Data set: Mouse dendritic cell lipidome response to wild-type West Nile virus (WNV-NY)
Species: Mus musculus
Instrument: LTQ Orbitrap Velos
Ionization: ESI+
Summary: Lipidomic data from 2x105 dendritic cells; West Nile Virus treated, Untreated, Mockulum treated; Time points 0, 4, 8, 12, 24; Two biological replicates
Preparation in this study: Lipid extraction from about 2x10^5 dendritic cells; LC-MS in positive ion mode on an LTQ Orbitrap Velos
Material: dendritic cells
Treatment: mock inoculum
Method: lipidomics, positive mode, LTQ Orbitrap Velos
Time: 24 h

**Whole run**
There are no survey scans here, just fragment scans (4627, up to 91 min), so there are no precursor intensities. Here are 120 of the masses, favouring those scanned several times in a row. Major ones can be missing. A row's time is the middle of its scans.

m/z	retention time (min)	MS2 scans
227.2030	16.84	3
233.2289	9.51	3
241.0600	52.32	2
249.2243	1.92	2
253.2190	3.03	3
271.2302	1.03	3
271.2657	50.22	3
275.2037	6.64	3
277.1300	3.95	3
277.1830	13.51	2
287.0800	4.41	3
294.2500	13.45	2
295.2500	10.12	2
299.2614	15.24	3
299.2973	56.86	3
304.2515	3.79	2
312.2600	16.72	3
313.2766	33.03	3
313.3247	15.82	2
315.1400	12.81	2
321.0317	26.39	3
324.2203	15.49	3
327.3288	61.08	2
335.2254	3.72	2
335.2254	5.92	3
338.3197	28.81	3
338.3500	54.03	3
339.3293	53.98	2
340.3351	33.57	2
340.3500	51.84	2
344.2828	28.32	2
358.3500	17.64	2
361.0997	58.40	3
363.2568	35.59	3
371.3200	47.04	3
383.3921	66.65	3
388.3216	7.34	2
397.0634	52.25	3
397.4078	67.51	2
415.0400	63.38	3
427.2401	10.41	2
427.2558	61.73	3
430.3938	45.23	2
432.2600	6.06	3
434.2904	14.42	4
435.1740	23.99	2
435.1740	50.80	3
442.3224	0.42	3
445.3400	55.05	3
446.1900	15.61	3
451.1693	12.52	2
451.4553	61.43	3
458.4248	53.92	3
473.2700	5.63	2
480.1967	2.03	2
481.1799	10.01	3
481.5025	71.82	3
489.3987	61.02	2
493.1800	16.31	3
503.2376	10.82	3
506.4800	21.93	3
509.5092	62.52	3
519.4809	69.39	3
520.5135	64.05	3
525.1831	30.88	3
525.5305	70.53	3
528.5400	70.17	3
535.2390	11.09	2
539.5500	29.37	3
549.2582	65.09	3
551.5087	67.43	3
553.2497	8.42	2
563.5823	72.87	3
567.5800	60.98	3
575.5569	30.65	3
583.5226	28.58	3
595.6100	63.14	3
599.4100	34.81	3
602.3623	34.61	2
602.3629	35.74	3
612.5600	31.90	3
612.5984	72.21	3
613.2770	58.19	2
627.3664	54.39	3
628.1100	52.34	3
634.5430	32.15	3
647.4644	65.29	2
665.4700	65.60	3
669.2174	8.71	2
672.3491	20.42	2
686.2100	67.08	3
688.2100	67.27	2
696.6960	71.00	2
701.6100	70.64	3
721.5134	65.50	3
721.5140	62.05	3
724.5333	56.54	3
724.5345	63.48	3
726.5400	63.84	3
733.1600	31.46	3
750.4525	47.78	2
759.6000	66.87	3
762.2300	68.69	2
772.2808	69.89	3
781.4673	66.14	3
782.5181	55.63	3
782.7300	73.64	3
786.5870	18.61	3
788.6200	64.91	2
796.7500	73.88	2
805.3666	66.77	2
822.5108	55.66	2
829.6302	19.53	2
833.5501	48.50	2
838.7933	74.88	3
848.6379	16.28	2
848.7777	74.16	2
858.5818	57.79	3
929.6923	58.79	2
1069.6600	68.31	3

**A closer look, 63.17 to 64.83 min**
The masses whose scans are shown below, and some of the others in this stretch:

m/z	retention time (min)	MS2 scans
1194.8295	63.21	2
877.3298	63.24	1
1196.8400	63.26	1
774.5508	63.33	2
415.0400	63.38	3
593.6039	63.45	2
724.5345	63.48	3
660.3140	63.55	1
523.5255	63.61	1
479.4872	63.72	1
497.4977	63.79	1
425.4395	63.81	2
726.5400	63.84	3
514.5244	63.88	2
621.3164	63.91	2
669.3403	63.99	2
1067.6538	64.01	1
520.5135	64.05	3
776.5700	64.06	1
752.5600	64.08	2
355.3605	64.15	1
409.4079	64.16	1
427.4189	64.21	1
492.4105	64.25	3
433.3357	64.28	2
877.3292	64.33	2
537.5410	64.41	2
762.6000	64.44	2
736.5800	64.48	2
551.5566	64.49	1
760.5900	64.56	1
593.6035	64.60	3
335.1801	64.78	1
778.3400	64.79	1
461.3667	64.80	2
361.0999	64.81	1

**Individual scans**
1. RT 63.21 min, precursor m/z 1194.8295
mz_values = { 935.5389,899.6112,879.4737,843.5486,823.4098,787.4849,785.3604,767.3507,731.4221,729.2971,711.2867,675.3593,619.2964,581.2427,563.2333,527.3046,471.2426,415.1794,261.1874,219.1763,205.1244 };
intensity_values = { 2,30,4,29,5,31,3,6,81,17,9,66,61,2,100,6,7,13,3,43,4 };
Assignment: Ion formula probably C73H112NO12+. (p = 0.35).
Peak assignments: 899.6112 C56H83O9+ | 843.5486 C52H75O9+ | 787.4849 C48H67O9+ | 731.4221 C44H59O9+ | 729.2971 C41H45O12+ | 675.3593 C40H51O9+ | 471.2426 C27H35O7+ | 415.1794 C23H27O7+ | 219.1763 C15H23O+ | 205.1244 C13H17O2+

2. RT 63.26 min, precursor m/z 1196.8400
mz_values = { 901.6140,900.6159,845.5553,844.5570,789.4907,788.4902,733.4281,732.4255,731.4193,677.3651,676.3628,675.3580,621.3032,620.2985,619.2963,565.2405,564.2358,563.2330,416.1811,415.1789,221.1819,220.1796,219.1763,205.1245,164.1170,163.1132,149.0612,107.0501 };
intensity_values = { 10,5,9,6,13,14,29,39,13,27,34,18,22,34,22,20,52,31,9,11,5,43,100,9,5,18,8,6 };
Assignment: Fragments with one fitting formula: 163.1132 C11H15O+, 107.0501 C7H7O+.

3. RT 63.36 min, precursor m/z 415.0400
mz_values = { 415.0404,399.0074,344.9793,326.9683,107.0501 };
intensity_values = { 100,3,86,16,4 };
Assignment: Likely inorganic or metal-containing ion. This scan alone may not settle the call. (p = 0.78)

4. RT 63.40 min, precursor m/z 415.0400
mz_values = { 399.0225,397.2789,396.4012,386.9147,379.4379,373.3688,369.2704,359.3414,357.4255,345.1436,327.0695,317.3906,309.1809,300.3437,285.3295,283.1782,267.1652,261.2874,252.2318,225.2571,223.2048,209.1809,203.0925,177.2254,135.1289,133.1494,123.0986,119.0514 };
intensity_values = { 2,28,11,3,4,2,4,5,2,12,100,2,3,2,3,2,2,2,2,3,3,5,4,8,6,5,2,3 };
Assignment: Likely inorganic or metal-containing ion. This scan alone may not settle the call. (p = 0.77)

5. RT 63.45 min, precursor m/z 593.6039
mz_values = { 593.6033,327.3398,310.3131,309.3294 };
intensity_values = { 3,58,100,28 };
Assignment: Likely CCCCCCCCCCCCCCCCCC(=O)NCCNC(=O)CCCCCCCCCCCCCCCCC or a close isomer (C38H76N2O2, [M+H]+). (p = 0.75).
Peak assignments: 593.6033 precursor | 327.3398 C20H43N2O+ | 310.3131 C20H40NO+ | 309.3294 C20H41N2+

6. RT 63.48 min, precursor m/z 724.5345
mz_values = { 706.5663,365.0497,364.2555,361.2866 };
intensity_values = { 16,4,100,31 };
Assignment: Ion formula probably C41H75NO7P+. (p = 0.60)

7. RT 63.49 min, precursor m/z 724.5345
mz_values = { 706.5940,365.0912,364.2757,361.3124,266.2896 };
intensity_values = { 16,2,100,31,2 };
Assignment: Ion formula C41H75NO7P+; adduct and structure open. This scan alone may not settle the call.

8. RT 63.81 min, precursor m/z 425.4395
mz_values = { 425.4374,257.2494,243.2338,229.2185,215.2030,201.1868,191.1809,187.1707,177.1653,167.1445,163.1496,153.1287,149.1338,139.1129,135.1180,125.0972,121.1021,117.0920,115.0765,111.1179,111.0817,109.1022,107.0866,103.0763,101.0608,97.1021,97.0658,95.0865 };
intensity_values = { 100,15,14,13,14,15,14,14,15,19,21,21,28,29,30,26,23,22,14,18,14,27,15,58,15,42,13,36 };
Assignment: [M+H]+ of C28H56O2; a weak lead is methyl heptacosanoate, CCCCCCCCCCCCCCCCCCCCCCCCCCC(=O)OC or something close to it. (p = 0.50).
Peak assignments: 425.4374 precursor | 257.2494 C16H33O2+ | 243.2338 C15H31O2+ | 229.2185 C14H29O2+ | 215.2030 C13H27O2+ | 201.1868 C12H25O2+ | 191.1809 C14H23+ | 187.1707 C11H23O2+ | 177.1653 C13H21+ | 167.1445 C11H19O+ | 163.1496 C12H19+ | 153.1287 C10H17O+ | 149.1338 C11H17+ | 139.1129 C9H15O+ | 135.1180 C10H15+ | 125.0972 C8H13O+ | 121.1021 C9H13+ | 117.0920 C6H13O2+ | 115.0765 C6H11O2+ | 111.1179 C8H15+ | 111.0817 C7H11O+ | 109.1022 C8H13+ | 107.0866 C8H11+ | 103.0763 C5H11O2+ | 101.0608 C5H9O2+ | 97.1021 C7H13+ | 97.0658 C6H9O+ | 95.0865 C7H11+
Candidates for C28H56O2 [M+H]+, with the chance of each: methyl heptacosanoate, CCCCCCCCCCCCCCCCCCCCCCCCCCC(=O)OC: 14% | ethyl hexacosanoate, CCCCCCCCCCCCCCCCCCCCCCCCCC(=O)OCC: 4% | octacosanoate, CCCCCCCCCCCCCCCCCCCCCCCCCCCC(=O)O: 3% | not listed: 79%

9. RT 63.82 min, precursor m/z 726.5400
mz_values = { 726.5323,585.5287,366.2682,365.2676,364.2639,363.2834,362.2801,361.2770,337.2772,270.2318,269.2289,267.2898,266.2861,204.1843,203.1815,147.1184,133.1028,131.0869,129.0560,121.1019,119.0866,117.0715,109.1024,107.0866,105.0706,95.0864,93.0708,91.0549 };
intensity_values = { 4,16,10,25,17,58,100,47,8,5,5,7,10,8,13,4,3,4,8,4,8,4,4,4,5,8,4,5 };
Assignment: Fragments with one fitting formula: 129.0560 C6H9O3+, 119.0866 C9H11+, 95.0864 C7H11+, 91.0549 C7H7+.

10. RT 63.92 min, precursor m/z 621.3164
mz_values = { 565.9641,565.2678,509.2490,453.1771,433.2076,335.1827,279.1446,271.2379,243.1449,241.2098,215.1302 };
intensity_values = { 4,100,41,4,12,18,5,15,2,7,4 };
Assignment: Ion formula C33H51O7P2+; adduct and structure open. This scan alone may not settle the call.

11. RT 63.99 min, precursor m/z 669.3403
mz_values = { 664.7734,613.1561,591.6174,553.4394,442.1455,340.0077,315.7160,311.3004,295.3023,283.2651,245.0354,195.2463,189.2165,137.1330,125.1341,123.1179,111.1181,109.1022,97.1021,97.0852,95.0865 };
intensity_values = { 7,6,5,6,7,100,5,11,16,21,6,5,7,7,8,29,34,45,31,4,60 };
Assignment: Ion formula probably C34H55O9P2+. This spectrum alone may not be enough to confirm it. (p = 0.61).
Peak assignments: 340.0077 C17H10O4P2+• | 295.3023 C20H39O+ | 283.2651 C18H35O2+ | 245.0354 C6H15O6P2+ | 137.1330 C10H17+ | 125.1341 C9H17+ | 123.1179 C9H15+ | 111.1181 C8H15+ | 109.1022 C8H13+ | 97.1021 C7H13+ | 95.0865 C7H11+
Candidates for C34H54O9P2 [M+H]+, with the chance of each: COP(=O)(OCC1(CO)COP(=O)(Oc2ccc(C(C)(C)C)cc2C(C)(C)C)OC1)Oc1ccc(C(C)(C)C)cc1C(C)(C)C (in silico): 10% | not listed: 90%

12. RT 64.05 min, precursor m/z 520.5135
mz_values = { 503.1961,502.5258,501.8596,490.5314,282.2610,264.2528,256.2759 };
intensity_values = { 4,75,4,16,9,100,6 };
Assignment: Ion formula C34H66NO2+; adduct and structure open. This scan alone may not settle the call. Much of the strong signal is not assigned to this ion.

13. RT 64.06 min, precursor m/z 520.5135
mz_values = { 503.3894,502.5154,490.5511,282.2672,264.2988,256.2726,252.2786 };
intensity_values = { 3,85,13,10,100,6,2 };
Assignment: Ion formula C34H66NO2+; adduct and structure open. This scan alone may not settle the call. Much of the strong signal is not assigned to this ion.

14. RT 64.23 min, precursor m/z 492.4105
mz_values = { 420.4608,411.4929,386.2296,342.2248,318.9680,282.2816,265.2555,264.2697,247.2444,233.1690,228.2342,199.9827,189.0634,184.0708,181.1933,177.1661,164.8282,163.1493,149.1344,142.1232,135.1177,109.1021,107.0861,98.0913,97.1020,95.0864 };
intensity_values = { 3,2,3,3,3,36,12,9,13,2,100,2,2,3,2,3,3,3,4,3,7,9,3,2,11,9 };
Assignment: Formula candidates: C30H54NO4+ 0.51. The first would be C30H53NO4 as [M+H]+. If C30H54NO4+: assigned product ions: 282.2816 C18H36NO+, 265.2555 C18H33O+, 247.2444 C18H31+, 228.2342 C14H30NO+, 149.1344 C11H17+, 135.1177 C10H15+, 109.1021 C8H13+, 97.1020 C7H13+, 95.0864 C7H11+.

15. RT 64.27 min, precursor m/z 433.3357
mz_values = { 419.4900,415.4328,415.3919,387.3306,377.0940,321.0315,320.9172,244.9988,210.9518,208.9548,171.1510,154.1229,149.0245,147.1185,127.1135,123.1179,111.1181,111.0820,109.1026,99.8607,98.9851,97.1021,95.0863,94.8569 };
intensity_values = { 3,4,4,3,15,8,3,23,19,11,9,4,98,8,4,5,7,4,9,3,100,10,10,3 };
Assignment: Ion formula probably C27H45O4+.

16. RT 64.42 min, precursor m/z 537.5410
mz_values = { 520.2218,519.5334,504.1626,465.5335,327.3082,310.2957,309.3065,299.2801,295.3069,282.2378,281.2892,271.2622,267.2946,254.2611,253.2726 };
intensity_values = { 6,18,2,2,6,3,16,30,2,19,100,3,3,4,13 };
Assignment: Ion formula C34H69N2O2+; adduct and structure open. This scan alone may not settle the call. Much of the strong signal is not assigned to this ion.

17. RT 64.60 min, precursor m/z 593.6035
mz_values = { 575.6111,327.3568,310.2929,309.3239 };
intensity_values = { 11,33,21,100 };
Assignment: Ion formula C38H77N2O2+; adduct and structure open.

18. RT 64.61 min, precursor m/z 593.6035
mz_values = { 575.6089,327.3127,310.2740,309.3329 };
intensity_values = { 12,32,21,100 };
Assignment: Ion formula C38H77N2O2+; adduct and structure open. Much of the strong signal is not assigned to this ion.

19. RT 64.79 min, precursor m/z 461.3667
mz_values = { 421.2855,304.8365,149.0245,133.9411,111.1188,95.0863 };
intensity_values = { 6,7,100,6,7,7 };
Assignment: Likely formula C29H48O4 ([M+H]+, ion C29H49O4+). (p = 0.74).
Peak assignments: 149.0245 C8H5O3+ | 111.1188 C8H15+ | 95.0863 C7H11+
Candidates for C29H48O4 [M+H]+, with the chance of each: 1-O-decyl 2-O-undecyl benzene-1,2-dicarboxylate, CCCCCCCCCCCOC(=O)c1ccccc1C(=O)OCCCCCCCCCC: 20% | 1-O-decyl 2-O-(9-methyldecyl) benzene-1,2-dicarboxylate, CCCCCCCCCCOC(=O)c1ccccc1C(=O)OCCCCCCCCC(C)C: 6% | 1-O-hexadecyl 2-O-(3-methylbutyl) benzene-1,2-dicarboxylate, CCCCCCCCCCCCCCCCOC(=O)c1ccccc1C(=O)OCCC(C)C: 5% | CCCCCCCCCCCCCCOC(=O)c1ccccc1C(=O)OC(C)CCC(C)C: 4% | 2-O-(8-methylnonyl) 1-O-undecyl benzene-1,2-dicarboxylate, CCCCCCCCCCCOC(=O)c1ccccc1C(=O)OCCCCCCCC(C)C: 4% | not listed: 61%

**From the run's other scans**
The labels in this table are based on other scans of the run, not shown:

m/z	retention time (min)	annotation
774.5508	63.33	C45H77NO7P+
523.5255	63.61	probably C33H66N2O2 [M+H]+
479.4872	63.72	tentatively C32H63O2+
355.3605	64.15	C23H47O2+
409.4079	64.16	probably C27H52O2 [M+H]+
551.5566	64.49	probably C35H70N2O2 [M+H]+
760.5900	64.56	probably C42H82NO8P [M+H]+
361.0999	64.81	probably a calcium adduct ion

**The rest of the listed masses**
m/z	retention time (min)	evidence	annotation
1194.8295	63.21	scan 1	tentatively C73H112NO12+
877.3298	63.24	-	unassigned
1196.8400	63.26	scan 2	unassigned
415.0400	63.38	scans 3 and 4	probably an inorganic or metal-containing ion
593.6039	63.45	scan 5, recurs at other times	likely CCCCCCCCCCCCCCCCCC(=O)NCCNC(=O)CCCCCCCCCCCCCCCCC or an isomer, C38H76N2O2 [M+H]+, usually a lab contaminant (perhaps background, or a peak's tail)
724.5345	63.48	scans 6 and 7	tentatively C41H75NO7P+
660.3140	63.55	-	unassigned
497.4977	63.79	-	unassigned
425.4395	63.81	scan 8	tentatively methyl heptacosanoate or an isomer, C28H56O2 [M+H]+
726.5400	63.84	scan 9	unassigned
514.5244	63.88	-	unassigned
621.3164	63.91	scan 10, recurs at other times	probably C33H51O7P2+ (perhaps background, or a peak's tail)
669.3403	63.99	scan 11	tentatively C34H55O9P2+
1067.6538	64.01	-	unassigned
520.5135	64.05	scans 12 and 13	probably C34H66NO2+ (the spectrum may be mixed)
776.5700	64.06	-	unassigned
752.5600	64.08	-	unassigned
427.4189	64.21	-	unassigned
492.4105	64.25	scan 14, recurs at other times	unassigned (perhaps background, or a peak's tail)
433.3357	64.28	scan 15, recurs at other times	tentatively C27H45O4+ (perhaps background, or a peak's tail)
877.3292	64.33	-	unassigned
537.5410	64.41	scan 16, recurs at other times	probably C34H69N2O2+ (the spectrum may be mixed) (perhaps background, or a peak's tail)
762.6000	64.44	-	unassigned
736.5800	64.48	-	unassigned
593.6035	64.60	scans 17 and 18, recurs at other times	probably C38H77N2O2+ (perhaps background, or a peak's tail)
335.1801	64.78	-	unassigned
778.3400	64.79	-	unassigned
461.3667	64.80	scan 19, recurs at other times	probably C29H48O4 [M+H]+ (perhaps background, or a peak's tail)